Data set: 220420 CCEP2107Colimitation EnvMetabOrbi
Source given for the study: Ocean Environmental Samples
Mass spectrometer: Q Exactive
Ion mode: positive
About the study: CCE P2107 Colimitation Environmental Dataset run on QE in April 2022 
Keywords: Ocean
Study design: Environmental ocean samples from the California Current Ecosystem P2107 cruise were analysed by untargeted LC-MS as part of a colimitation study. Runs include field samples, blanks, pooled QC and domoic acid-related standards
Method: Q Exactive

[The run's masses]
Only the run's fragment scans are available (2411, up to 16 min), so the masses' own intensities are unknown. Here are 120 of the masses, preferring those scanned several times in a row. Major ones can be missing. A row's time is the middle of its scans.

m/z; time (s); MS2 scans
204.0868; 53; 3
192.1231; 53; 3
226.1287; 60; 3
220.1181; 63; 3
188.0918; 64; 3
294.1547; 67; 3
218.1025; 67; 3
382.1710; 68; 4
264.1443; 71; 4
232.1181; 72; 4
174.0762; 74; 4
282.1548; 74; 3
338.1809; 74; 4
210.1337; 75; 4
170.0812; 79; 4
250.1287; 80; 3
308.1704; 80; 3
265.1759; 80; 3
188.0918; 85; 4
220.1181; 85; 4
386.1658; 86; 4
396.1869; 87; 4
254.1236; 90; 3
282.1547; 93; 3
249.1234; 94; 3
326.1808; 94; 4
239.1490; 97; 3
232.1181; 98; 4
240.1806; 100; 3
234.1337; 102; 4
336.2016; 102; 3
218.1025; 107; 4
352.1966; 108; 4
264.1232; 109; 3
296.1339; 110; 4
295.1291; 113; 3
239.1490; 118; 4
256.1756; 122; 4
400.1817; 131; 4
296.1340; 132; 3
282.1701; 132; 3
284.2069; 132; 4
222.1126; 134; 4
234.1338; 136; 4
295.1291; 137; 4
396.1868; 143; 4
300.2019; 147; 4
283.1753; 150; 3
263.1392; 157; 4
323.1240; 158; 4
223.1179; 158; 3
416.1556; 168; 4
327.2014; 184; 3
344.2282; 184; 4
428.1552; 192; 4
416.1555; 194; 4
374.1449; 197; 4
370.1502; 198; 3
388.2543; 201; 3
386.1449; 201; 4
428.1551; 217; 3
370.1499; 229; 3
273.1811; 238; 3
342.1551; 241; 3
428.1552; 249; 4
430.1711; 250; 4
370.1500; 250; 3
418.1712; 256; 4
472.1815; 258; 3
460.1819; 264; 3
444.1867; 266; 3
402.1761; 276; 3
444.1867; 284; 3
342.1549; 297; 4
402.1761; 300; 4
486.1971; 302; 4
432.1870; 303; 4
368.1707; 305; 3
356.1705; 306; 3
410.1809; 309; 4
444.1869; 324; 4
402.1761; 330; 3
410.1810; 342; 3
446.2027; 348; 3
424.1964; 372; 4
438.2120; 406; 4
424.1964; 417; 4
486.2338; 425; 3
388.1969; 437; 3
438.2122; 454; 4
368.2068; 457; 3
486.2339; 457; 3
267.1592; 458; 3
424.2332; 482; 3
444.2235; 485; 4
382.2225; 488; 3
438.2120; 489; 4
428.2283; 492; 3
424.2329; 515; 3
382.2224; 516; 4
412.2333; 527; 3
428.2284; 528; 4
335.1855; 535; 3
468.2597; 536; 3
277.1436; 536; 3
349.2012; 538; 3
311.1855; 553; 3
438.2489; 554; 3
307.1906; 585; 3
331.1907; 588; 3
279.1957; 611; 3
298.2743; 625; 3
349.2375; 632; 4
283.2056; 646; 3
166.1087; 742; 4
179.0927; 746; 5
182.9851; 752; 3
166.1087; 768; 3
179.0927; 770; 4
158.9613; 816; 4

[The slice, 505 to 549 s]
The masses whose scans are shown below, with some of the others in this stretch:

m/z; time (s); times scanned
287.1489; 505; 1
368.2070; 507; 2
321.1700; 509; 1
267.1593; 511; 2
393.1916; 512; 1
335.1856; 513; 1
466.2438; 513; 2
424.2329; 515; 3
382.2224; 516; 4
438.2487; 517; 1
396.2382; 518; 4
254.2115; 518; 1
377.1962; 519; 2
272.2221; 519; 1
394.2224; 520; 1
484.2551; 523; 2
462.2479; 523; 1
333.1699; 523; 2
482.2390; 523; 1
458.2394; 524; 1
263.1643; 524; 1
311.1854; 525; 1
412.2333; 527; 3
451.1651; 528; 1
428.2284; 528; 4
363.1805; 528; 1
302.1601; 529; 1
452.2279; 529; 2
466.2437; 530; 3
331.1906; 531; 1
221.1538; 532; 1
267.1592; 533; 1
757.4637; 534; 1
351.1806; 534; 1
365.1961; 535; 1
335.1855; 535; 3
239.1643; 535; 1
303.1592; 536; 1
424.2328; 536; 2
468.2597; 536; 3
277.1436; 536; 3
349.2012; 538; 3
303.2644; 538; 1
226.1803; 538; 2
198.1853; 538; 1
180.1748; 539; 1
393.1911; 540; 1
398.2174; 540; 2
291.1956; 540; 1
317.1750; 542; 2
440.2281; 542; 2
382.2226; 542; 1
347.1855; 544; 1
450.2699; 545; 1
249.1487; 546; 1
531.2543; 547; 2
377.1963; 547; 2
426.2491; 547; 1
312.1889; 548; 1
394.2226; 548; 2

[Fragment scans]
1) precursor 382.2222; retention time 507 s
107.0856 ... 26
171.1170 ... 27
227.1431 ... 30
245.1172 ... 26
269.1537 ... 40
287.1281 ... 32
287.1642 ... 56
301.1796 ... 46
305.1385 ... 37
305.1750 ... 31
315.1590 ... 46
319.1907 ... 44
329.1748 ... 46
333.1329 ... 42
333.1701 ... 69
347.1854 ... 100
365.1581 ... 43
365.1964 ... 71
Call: C20H32NO6+; most likely C20H28O6 as [M+NH4]+. No structure assigned.
Peaks:
  107.0856: C8H11+
  171.1170: C13H15+
  269.1537: C18H21O2+
  287.1281: C17H19O4+
  287.1642: C18H23O3+
  301.1796: C19H25O3+
  305.1385: C17H21O5+
  305.1750: C18H25O4+ (C2H7NO2 lost)
  315.1590: C19H23O4+
  319.1907: C19H27O4+ (CH5NO2 lost)
  329.1748: C20H25O4+ (2 H2O + NH3 lost)
  333.1701: C19H25O5+
  347.1854: C20H27O5+ (H2O + NH3 lost)
  365.1964: C20H29O6+ (NH3 lost)

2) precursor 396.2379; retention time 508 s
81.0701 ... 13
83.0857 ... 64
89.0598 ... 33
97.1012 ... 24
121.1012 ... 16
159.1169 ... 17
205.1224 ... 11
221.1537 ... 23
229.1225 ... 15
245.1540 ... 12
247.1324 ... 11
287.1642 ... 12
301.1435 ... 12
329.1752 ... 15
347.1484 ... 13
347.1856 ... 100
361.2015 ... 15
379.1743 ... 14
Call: C21H34NO6+; most likely C21H30O6 as [M+NH4]+. No structure assigned.
Peaks:
  81.0701: C6H9+
  83.0857: C6H11+
  97.1012: C7H13+
  121.1012: C9H13+
  159.1169: C12H15+
  205.1224: C13H17O2+
  221.1537: C14H21O2+
  245.1540: C16H21O2+
  247.1324: C15H19O3+
  287.1642: C18H23O3+
  301.1435: C18H21O4+
  329.1752: C20H25O4+
  347.1856: C20H27O5+
  361.2015: C21H29O5+ (H2O + NH3 lost)

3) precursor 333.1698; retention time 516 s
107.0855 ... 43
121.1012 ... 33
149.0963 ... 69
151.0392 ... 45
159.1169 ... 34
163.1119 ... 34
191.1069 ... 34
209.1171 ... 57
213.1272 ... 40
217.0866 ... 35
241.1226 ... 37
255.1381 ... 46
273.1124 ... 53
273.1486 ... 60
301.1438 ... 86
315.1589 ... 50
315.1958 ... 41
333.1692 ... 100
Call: Composition C19H25O5+; not identified further.
Peaks:
  107.0855: C8H11+
  121.1012: C9H13+
  149.0963: C10H13O+
  151.0392: C8H7O3+
  159.1169: C12H15+
  163.1119: C11H15O+
  191.1069: C12H15O2+
  209.1171: C12H17O3+
  213.1272: C15H17O+
  217.0866: C13H13O3+
  241.1226: C16H17O2+ (C3H8O3 lost)
  255.1381: C17H19O2+ (C2H6O3 lost)
  273.1124: C16H17O4+ (C3H8O lost)
  273.1486: C17H21O3+ (C2H4O2 lost)
  301.1438: C18H21O4+ (CH4O lost)
  315.1589: C19H23O4+ (H2O lost)
  333.1692: C19H25O5+ precursor

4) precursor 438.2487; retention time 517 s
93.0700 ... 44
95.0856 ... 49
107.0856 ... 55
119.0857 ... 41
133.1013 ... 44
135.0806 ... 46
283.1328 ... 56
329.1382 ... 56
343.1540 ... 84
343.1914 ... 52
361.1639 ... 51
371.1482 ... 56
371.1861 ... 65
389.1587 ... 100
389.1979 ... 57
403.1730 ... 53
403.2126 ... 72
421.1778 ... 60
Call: C23H36NO7+; most likely C23H32O7 as [M+NH4]+. No structure assigned.
Peaks:
  93.0700: C7H9+
  95.0856: C7H11+
  107.0856: C8H11+
  119.0857: C9H11+
  133.1013: C10H13+
  135.0806: C9H11O+
  343.1540: C20H23O5+
  343.1914: C21H27O4+
  361.1639: C20H25O6+
  371.1861: C22H27O5+
  403.2126: C23H31O6+ (H2O + NH3 lost)

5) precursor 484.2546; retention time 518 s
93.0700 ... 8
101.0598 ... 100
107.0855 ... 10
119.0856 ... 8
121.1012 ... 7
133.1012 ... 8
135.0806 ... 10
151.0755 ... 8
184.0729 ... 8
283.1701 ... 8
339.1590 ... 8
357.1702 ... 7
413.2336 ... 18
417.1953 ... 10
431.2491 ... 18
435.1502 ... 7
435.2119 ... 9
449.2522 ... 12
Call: Best ion formula, uncertain: C24H38NO9+. This ion alone may not settle the call.
Peaks:
  93.0700: C7H9+
  101.0598: C5H9O2+
  107.0855: C8H11+
  119.0856: C9H11+
  121.1012: C9H13+
  133.1012: C10H13+
  135.0806: C9H11O+
  151.0755: C9H11O2+
  339.1590: C21H23O4+
  357.1702: C21H25O5+

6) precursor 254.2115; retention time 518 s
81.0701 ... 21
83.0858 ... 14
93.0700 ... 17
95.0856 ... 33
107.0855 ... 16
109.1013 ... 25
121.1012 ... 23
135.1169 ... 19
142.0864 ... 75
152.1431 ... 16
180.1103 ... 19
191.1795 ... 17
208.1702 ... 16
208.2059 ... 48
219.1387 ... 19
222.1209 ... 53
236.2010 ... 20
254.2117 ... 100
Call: Composition C15H28NO2+; not identified further.
Peaks:
  81.0701: C6H9+
  83.0858: C6H11+
  93.0700: C7H9+
  95.0856: C7H11+
  107.0855: C8H11+
  109.1013: C8H13+
  121.1012: C9H13+
  135.1169: C10H15+
  152.1431: C10H18N+
  191.1795: C14H23+ (CH5NO2 lost)
  208.1702: C13H22NO+ (C2H6O lost)
  208.2059: C14H26N+ (CH2O2 lost)
  236.2010: C15H26NO+ (H2O lost)
  254.2117: C15H28NO2+ precursor

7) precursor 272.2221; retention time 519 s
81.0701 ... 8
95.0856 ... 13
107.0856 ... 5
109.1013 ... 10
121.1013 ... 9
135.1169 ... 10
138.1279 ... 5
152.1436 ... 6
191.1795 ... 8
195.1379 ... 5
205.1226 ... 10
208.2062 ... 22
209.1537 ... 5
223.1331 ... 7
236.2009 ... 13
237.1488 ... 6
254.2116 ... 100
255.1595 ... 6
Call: C15H30NO3+; most likely C15H29NO3 as [M+H]+. No structure assigned.
Peaks:
  81.0701: C6H9+
  95.0856: C7H11+
  107.0856: C8H11+
  109.1013: C8H13+
  121.1013: C9H13+
  135.1169: C10H15+
  138.1279: C9H16N+
  152.1436: C10H18N+
  191.1795: C14H23+
  195.1379: C12H19O2+
  208.2062: C14H26N+ (CH2O2 + H2O lost)
  209.1537: C13H21O2+
  236.2009: C15H26NO+ (2 H2O lost)
  254.2116: C15H28NO2+ (H2O lost)
Structure candidates for C15H29NO3 [M+H]+, most likely first:
  15-amino-15-oxopentadecanoic acid, NC(=O)CCCCCCCCCCCCCC(=O)O (in silico), p=16%
  something else, p=84%

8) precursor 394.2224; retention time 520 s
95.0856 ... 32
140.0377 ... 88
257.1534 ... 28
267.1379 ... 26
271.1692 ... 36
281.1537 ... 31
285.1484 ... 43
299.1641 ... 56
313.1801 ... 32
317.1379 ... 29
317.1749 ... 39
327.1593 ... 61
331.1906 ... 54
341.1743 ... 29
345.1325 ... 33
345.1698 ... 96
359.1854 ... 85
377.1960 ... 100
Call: C21H32NO6+; most likely C21H28O6 as [M+NH4]+. No structure assigned.
Peaks:
  95.0856: C7H11+
  257.1534: C17H21O2+
  267.1379: C18H19O2+
  271.1692: C18H23O2+
  281.1537: C19H21O2+
  285.1484: C18H21O3+
  299.1641: C19H23O3+
  313.1801: C20H25O3+
  317.1379: C18H21O5+
  317.1749: C19H25O4+ (C2H7NO2 lost)
  327.1593: C20H23O4+
  331.1906: C20H27O4+ (CH5NO2 lost)
  341.1743: C21H25O4+ (2 H2O + NH3 lost)
  345.1698: C20H25O5+
  359.1854: C21H27O5+ (H2O + NH3 lost)
  377.1960: C21H29O6+ (NH3 lost)

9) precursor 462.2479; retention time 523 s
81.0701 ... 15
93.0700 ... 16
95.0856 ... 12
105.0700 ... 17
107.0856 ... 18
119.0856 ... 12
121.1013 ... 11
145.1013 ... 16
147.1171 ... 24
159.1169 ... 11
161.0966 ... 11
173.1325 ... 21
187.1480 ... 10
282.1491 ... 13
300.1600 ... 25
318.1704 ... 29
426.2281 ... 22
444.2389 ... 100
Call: C25H36NO7+; most likely C25H35NO7 as [M+H]+. No structure assigned.
Peaks:
  81.0701: C6H9+
  93.0700: C7H9+
  95.0856: C7H11+
  105.0700: C8H9+
  107.0856: C8H11+
  119.0856: C9H11+
  121.1013: C9H13+
  145.1013: C11H13+
  147.1171: C11H15+
  159.1169: C12H15+
  161.0966: C11H13O+
  173.1325: C13H17+
  187.1480: C14H19+
  282.1491: C18H20NO2+
  300.1600: C18H22NO3+
  318.1704: C18H24NO4+
  426.2281: C25H32NO5+ (2 H2O lost)
  444.2389: C25H34NO6+ (H2O lost)

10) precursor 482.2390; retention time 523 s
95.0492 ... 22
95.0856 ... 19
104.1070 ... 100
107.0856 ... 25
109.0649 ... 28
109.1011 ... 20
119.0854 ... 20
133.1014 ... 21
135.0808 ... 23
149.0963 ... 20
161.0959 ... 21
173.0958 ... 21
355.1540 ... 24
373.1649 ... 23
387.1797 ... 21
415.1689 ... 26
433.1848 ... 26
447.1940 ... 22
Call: Composition C24H36NO9+; not identified further. This scan alone may not settle the call.
Peaks:
  95.0492: C6H7O+
  95.0856: C7H11+
  107.0856: C8H11+
  109.0649: C7H9O+
  109.1011: C8H13+
  119.0854: C9H11+
  133.1014: C10H13+
  135.0808: C9H11O+
  149.0963: C10H13O+
  161.0959: C11H13O+
  173.0958: C12H13O+
  355.1540: C21H23O5+
  373.1649: C21H25O6+
  387.1797: C22H27O6+
  433.1848: C23H29O8+

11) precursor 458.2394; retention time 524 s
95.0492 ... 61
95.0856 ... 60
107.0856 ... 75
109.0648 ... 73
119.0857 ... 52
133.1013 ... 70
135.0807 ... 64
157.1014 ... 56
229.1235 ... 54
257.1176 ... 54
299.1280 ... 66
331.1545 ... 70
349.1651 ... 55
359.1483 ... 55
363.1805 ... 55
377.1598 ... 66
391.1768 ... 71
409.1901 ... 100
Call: C22H36NO9+; most likely C22H32O9 as [M+NH4]+. No structure assigned.
Peaks:
  95.0492: C6H7O+
  95.0856: C7H11+
  107.0856: C8H11+
  109.0648: C7H9O+
  119.0857: C9H11+
  133.1013: C10H13+
  135.0807: C9H11O+
  157.1014: C12H13+
  229.1235: C15H17O2+
  331.1545: C19H23O5+
  349.1651: C19H25O6+
  359.1483: C20H23O6+
  363.1805: C20H27O6+
  377.1598: C20H25O7+
  391.1768: C21H27O7+

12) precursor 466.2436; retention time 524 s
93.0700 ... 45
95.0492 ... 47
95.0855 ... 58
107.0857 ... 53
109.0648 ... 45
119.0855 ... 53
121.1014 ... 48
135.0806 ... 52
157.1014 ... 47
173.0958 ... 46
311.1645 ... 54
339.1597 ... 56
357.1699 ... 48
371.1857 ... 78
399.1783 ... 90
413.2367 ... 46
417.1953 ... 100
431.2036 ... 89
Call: C24H36NO8+; most likely C24H32O8 as [M+NH4]+. No structure assigned.
Peaks:
  93.0700: C7H9+
  95.0492: C6H7O+
  95.0855: C7H11+
  107.0857: C8H11+
  109.0648: C7H9O+
  119.0855: C9H11+
  121.1014: C9H13+
  135.0806: C9H11O+
  157.1014: C12H13+
  173.0958: C12H13O+
  339.1597: C21H23O4+
  357.1699: C21H25O5+
  371.1857: C22H27O5+

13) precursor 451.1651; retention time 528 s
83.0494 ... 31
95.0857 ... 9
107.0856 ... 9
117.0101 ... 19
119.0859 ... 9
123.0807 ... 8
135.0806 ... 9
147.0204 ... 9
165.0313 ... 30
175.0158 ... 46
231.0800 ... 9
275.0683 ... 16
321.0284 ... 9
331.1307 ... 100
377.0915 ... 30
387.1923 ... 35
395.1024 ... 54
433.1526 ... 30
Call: Best ion formula, uncertain: C19H33O8P2+.
Peaks:
  83.0494: C5H7O+
  95.0857: C7H11+
  107.0856: C8H11+
  119.0859: C9H11+
  123.0807: C8H11O+
  135.0806: C9H11O+
  147.0204: C5H8O3P+
  165.0313: C5H10O4P+
  175.0158: C6H8O4P+
  231.0800: C17H11O+
  321.0284: C11H15O7P2+
  377.0915: C15H23O7P2+ (C4H10O lost)
  395.1024: C15H25O8P2+ (C4H8 lost)

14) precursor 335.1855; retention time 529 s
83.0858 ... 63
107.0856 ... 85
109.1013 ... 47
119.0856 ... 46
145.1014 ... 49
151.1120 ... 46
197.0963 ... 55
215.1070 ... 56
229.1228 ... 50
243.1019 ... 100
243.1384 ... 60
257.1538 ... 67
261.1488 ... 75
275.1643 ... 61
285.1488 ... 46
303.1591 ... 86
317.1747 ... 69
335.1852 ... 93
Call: Composition C19H27O5+; not identified further.
Peaks:
  83.0858: C6H11+
  107.0856: C8H11+
  109.1013: C8H13+
  119.0856: C9H11+
  145.1014: C11H13+
  151.1120: C10H15O+
  215.1070: C14H15O2+
  229.1228: C15H17O2+
  243.1384: C16H19O2+ (C3H8O3 lost)
  257.1538: C17H21O2+ (C2H6O3 lost)
  261.1488: C16H21O3+ (C3H6O2 lost)
  275.1643: C17H23O3+ (C2H4O2 lost)
  285.1488: C18H21O3+
  303.1591: C18H23O4+ (CH4O lost)
  317.1747: C19H25O4+ (H2O lost)
  335.1852: C19H27O5+ precursor

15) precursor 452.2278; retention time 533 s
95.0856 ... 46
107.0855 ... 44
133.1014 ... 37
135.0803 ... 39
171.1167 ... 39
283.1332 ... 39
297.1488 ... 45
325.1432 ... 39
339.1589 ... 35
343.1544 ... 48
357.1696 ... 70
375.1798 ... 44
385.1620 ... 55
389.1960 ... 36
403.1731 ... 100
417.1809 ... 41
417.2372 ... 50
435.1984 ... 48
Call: Composition C23H34NO8+; not identified further.
Peaks:
  95.0856: C7H11+
  107.0855: C8H11+
  133.1014: C10H13+
  135.0803: C9H11O+
  171.1167: C13H15+
  325.1432: C20H21O4+
  339.1589: C21H23O4+
  343.1544: C20H23O5+
  357.1696: C21H25O5+
  375.1798: C21H27O6+ (C2H7NO2 lost)
  389.1960: C22H29O6+ (CH5NO2 lost)

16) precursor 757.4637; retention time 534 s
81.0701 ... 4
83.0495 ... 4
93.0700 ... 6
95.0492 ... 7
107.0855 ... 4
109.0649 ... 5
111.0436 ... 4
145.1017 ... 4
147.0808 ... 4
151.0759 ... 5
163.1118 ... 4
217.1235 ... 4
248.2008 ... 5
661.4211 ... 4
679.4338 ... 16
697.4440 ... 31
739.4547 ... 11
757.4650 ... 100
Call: Best ion formula, uncertain: C42H65N2O10+.
Peaks:
  81.0701: C6H9+
  83.0495: C5H7O+
  93.0700: C7H9+
  95.0492: C6H7O+
  107.0855: C8H11+
  109.0649: C7H9O+
  111.0436: C6H7O2+
  145.1017: C11H13+
  147.0808: C10H11O+
  151.0759: C9H11O2+
  163.1118: C11H15O+
  248.2008: C16H26NO+
  661.4211: C40H57N2O6+
  679.4338: C40H59N2O7+ (C2H6O3 lost)
  697.4440: C40H61N2O8+ (C2H4O2 lost)
  739.4547: C42H63N2O9+ (H2O lost)
  757.4650: C42H65N2O10+ precursor

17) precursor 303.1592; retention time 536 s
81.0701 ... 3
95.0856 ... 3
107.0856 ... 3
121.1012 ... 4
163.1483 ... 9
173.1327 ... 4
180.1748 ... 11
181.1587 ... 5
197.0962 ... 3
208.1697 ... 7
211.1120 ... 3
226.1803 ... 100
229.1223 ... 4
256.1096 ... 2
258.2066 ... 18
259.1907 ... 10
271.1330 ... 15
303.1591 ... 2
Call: Composition C18H23O4+; not identified further. This scan alone may not settle the call. Much of the strong signal is not assigned to this ion.

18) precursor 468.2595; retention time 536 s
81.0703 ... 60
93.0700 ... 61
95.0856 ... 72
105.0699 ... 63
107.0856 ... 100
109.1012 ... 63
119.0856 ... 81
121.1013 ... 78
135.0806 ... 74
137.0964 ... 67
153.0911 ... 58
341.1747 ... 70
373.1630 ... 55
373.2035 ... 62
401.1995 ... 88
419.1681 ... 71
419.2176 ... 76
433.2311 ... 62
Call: Best ion formula, uncertain: C24H38NO8+.
Peaks:
  81.0703: C6H9+
  93.0700: C7H9+
  95.0856: C7H11+
  105.0699: C8H9+
  107.0856: C8H11+
  109.1012: C8H13+
  119.0856: C9H11+
  121.1013: C9H13+
  135.0806: C9H11O+
  137.0964: C9H13O+
  153.0911: C9H13O2+
  341.1747: C21H25O4+

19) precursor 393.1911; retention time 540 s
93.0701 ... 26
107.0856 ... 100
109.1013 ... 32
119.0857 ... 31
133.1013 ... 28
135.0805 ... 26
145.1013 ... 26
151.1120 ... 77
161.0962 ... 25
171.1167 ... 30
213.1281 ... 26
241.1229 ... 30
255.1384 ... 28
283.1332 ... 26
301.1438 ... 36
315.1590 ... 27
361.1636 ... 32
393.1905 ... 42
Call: Composition C21H29O7+; not identified further.
Peaks:
  93.0701: C7H9+
  107.0856: C8H11+
  109.1013: C8H13+
  119.0857: C9H11+
  133.1013: C10H13+
  135.0805: C9H11O+
  145.1013: C11H13+
  151.1120: C10H15O+
  161.0962: C11H13O+
  171.1167: C13H15+
  213.1281: C15H17O+
  241.1229: C16H17O2+
  255.1384: C17H19O2+
  283.1332: C18H19O3+
  301.1438: C18H21O4+ (C3H8O3 lost)
  315.1590: C19H23O4+ (C2H6O3 lost)
  361.1636: C20H25O6+ (CH4O lost)
  393.1905: C21H29O7+ precursor

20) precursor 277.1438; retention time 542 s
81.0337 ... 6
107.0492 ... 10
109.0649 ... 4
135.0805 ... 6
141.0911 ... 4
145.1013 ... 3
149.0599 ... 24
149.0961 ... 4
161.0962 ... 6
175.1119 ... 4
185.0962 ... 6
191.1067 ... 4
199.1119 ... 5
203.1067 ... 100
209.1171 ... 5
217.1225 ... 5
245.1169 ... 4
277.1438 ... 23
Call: Composition C16H21O4+; not identified further.
Peaks:
  81.0337: C5H5O+
  107.0492: C7H7O+
  135.0805: C9H11O+
  141.0911: C8H13O2+
  149.0599: C9H9O2+
  161.0962: C11H13O+
  185.0962: C13H13O+ (C3H8O3 lost)
  191.1067: C12H15O2+ (C4H6O2 lost)
  199.1119: C14H15O+ (C2H6O3 lost)
  203.1067: C13H15O2+ (C3H6O2 lost)
  209.1171: C12H17O3+ (C4H4O lost)
  217.1225: C14H17O2+ (C2H4O2 lost)
  245.1169: C15H17O3+ (CH4O lost)
  277.1438: C16H21O4+ precursor

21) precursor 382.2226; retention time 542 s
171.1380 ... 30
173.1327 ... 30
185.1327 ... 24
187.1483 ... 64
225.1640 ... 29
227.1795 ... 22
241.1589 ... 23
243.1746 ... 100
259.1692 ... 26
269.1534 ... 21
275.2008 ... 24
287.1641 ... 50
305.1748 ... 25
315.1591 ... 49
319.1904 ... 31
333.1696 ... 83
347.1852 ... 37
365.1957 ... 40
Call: C20H32NO6+; most likely C20H28O6 as [M+NH4]+. No structure assigned.
Peaks:
  171.1380: C10H19O2+
  173.1327: C13H17+
  185.1327: C14H17+
  187.1483: C14H19+
  225.1640: C17H21+
  227.1795: C17H23+
  241.1589: C17H21O+
  243.1746: C17H23O+
  259.1692: C17H23O2+
  269.1534: C18H21O2+
  275.2008: C18H27O2+
  287.1641: C18H23O3+
  305.1748: C18H25O4+ (C2H7NO2 lost)
  315.1591: C19H23O4+
  319.1904: C19H27O4+ (CH5NO2 lost)
  333.1696: C19H25O5+
  347.1852: C20H27O5+ (H2O + NH3 lost)
  365.1957: C20H29O6+ (NH3 lost)

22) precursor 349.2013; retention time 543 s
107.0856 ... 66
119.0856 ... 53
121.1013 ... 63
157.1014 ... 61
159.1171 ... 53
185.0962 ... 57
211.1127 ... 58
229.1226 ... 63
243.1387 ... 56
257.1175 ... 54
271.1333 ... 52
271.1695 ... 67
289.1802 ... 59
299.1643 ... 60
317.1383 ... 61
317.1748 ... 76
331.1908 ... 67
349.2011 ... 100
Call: Composition C20H29O5+; not identified further.
Peaks:
  107.0856: C8H11+
  119.0856: C9H11+
  121.1013: C9H13+
  157.1014: C12H13+
  159.1171: C12H15+
  185.0962: C13H13O+
  229.1226: C15H17O2+
  243.1387: C16H19O2+
  271.1333: C17H19O3+
  271.1695: C18H23O2+ (C2H6O3 lost)
  289.1802: C18H25O3+ (C2H4O2 lost)
  299.1643: C19H23O3+
  317.1748: C19H25O4+ (CH4O lost)
  331.1908: C20H27O4+ (H2O lost)
  349.2011: C20H29O5+ precursor

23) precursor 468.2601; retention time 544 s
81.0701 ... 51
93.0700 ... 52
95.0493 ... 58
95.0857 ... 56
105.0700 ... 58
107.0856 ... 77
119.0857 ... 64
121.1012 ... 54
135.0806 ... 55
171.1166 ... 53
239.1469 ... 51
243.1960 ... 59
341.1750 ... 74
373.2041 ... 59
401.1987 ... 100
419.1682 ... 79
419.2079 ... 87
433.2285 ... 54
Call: C24H38NO8+; most likely C24H34O8 as [M+NH4]+. No structure assigned.
Peaks:
  81.0701: C6H9+
  93.0700: C7H9+
  95.0493: C6H7O+
  95.0857: C7H11+
  105.0700: C8H9+
  107.0856: C8H11+
  119.0857: C9H11+
  121.1012: C9H13+
  135.0806: C9H11O+
  171.1166: C13H15+
  243.1960: C14H27O3+
  341.1750: C21H25O4+
  419.2079: C23H31O7+

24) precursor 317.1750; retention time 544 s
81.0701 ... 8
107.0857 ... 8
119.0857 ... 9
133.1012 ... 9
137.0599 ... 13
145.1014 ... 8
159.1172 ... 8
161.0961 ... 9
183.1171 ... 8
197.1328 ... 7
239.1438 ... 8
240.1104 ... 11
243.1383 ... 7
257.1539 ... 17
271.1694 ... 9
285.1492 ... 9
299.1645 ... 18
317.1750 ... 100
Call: Composition C19H25O4+; not identified further.
Peaks:
  81.0701: C6H9+
  107.0857: C8H11+
  119.0857: C9H11+
  133.1012: C10H13+
  137.0599: C8H9O2+
  145.1014: C11H13+
  159.1172: C12H15+
  161.0961: C11H13O+
  183.1171: C14H15+
  197.1328: C15H17+
  239.1438: C17H19O+ (C2H6O3 lost)
  243.1383: C16H19O2+ (C3H6O2 lost)
  257.1539: C17H21O2+ (C2H4O2 lost)
  271.1694: C18H23O2+ (CH2O2 lost)
  285.1492: C18H21O3+ (CH4O lost)
  299.1645: C19H23O3+ (H2O lost)
  317.1750: C19H25O4+ precursor

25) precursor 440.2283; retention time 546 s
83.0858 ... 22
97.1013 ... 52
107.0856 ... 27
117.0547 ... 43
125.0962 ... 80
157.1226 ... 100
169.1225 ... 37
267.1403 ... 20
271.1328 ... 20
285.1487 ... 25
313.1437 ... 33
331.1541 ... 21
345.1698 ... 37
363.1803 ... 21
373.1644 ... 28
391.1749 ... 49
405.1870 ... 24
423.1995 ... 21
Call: C22H34NO8+; most likely C22H30O8 as [M+NH4]+. No structure assigned.
Peaks:
  83.0858: C6H11+
  97.1013: C7H13+
  107.0856: C8H11+
  117.0547: C5H9O3+
  125.0962: C8H13O+
  157.1226: C9H17O2+
  169.1225: C10H17O2+
  313.1437: C19H21O4+
  331.1541: C19H23O5+
  345.1698: C20H25O5+
  363.1803: C20H27O6+ (C2H7NO2 lost)
  373.1644: C21H25O6+
  391.1749: C21H27O7+

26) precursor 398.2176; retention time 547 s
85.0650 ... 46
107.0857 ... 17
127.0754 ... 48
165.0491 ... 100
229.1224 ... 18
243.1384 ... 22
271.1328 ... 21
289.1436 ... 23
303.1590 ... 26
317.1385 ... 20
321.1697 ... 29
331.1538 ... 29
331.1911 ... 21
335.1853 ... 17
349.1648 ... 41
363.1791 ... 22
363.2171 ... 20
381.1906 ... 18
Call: C20H32NO7+; most likely C20H28O7 as [M+NH4]+. No structure assigned.
Peaks:
  85.0650: C5H9O+
  107.0857: C8H11+
  127.0754: C7H11O2+
  271.1328: C17H19O3+
  289.1436: C17H21O4+
  303.1590: C18H23O4+
  317.1385: C18H21O5+
  321.1697: C18H25O5+ (C2H7NO2 lost)
  331.1538: C19H23O5+
  335.1853: C19H27O5+ (CH5NO2 lost)
  349.1648: C19H25O6+
  363.1791: C20H27O6+ (H2O + NH3 lost)
  381.1906: C20H29O7+ (NH3 lost)
Structure candidates for C20H28O7 [M+NH4]+, most likely first:
  COC1(C(C)C)OC2CC3(C)OC(=CC3=O)C(C)C(O)C3OC(=O)C1(C)C23, p=7%
  COC(=O)CC1(CC=C(C)CCC2OC2(C)C(=O)OC)CC(=O)CCC1=O (in silico), p=5%
  COC(=O)CC1(CC2OC2(C)CCC=C(C)C(=O)OC)CC(=O)CCC1=O (in silico), p=4%
  something else, p=84%

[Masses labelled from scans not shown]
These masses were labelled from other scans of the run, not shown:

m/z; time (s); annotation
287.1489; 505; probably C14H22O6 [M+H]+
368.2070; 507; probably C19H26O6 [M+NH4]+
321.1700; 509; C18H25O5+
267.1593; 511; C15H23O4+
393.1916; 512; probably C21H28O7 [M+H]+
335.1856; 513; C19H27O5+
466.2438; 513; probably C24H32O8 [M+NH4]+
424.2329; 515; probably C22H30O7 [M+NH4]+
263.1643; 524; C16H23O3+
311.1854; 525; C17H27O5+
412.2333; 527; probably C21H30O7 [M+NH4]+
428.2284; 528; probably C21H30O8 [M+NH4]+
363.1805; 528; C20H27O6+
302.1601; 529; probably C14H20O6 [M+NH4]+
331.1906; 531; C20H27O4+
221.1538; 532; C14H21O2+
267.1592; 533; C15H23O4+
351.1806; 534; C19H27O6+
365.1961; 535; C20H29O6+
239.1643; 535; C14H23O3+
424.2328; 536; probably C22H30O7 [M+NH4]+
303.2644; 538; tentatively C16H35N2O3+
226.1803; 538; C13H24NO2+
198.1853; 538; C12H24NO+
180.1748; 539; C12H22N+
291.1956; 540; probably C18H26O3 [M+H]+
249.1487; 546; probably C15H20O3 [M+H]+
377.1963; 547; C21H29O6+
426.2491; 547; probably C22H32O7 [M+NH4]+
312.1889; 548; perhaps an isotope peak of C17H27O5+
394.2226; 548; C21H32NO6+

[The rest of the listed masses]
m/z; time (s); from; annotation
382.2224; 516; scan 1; probably C20H28O6 [M+NH4]+
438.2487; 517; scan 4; probably C23H32O7 [M+NH4]+
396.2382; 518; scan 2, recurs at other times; probably C21H30O6 [M+NH4]+ (perhaps background, or a peak's tail)
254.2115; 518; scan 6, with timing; probably [M+H-H2O]+ of the molecule that gives 272.2221 (C15H29NO3)
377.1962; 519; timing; probably [M+H]+ of the molecule that gives 394.2224 (C21H28O6)
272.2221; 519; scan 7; probably C15H29NO3 [M+H]+
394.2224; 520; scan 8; probably C21H28O6 [M+NH4]+
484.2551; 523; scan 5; tentatively C24H38NO9+
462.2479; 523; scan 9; probably C25H35NO7 [M+H]+
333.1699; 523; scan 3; C19H25O5+
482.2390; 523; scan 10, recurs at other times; probably C24H36NO9+ (perhaps background, or a peak's tail)
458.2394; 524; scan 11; probably C22H32O9 [M+NH4]+
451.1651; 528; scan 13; tentatively C19H33O8P2+
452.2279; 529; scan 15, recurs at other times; C23H34NO8+ (perhaps background, or a peak's tail)
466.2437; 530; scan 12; probably C24H32O8 [M+NH4]+
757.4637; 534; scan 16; tentatively C42H65N2O10+
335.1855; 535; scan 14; C19H27O5+
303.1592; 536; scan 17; probably C18H23O4+ (the spectrum may be mixed)
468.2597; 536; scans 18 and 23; probably C24H34O8 [M+NH4]+
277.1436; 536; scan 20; C16H21O4+
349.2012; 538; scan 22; C20H29O5+
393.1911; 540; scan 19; C21H29O7+
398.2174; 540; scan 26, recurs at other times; probably C20H28O7 [M+NH4]+ (perhaps background, or a peak's tail)
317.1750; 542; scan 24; C19H25O4+
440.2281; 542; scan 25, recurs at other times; probably C22H30O8 [M+NH4]+ (perhaps background, or a peak's tail)
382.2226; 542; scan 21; probably C20H28O6 [M+NH4]+
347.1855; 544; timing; probably [M+H-H2O]+ of the molecule that gives 382.2226 (C20H28O6)
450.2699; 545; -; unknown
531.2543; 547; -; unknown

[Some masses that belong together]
- At 519 s, 2 masses probably come from one molecule, C15H29NO3: 272.2221 [M+H]+ and 254.2115 [M+H-H2O]+.
- At 520 s, 2 masses probably come from one molecule, C21H28O6: 394.2224 [M+NH4]+ and 377.1962 [M+H]+.
- At 542 s, 2 masses probably come from one molecule, C20H28O6: 382.2226 [M+NH4]+ and 347.1855 [M+H-H2O]+.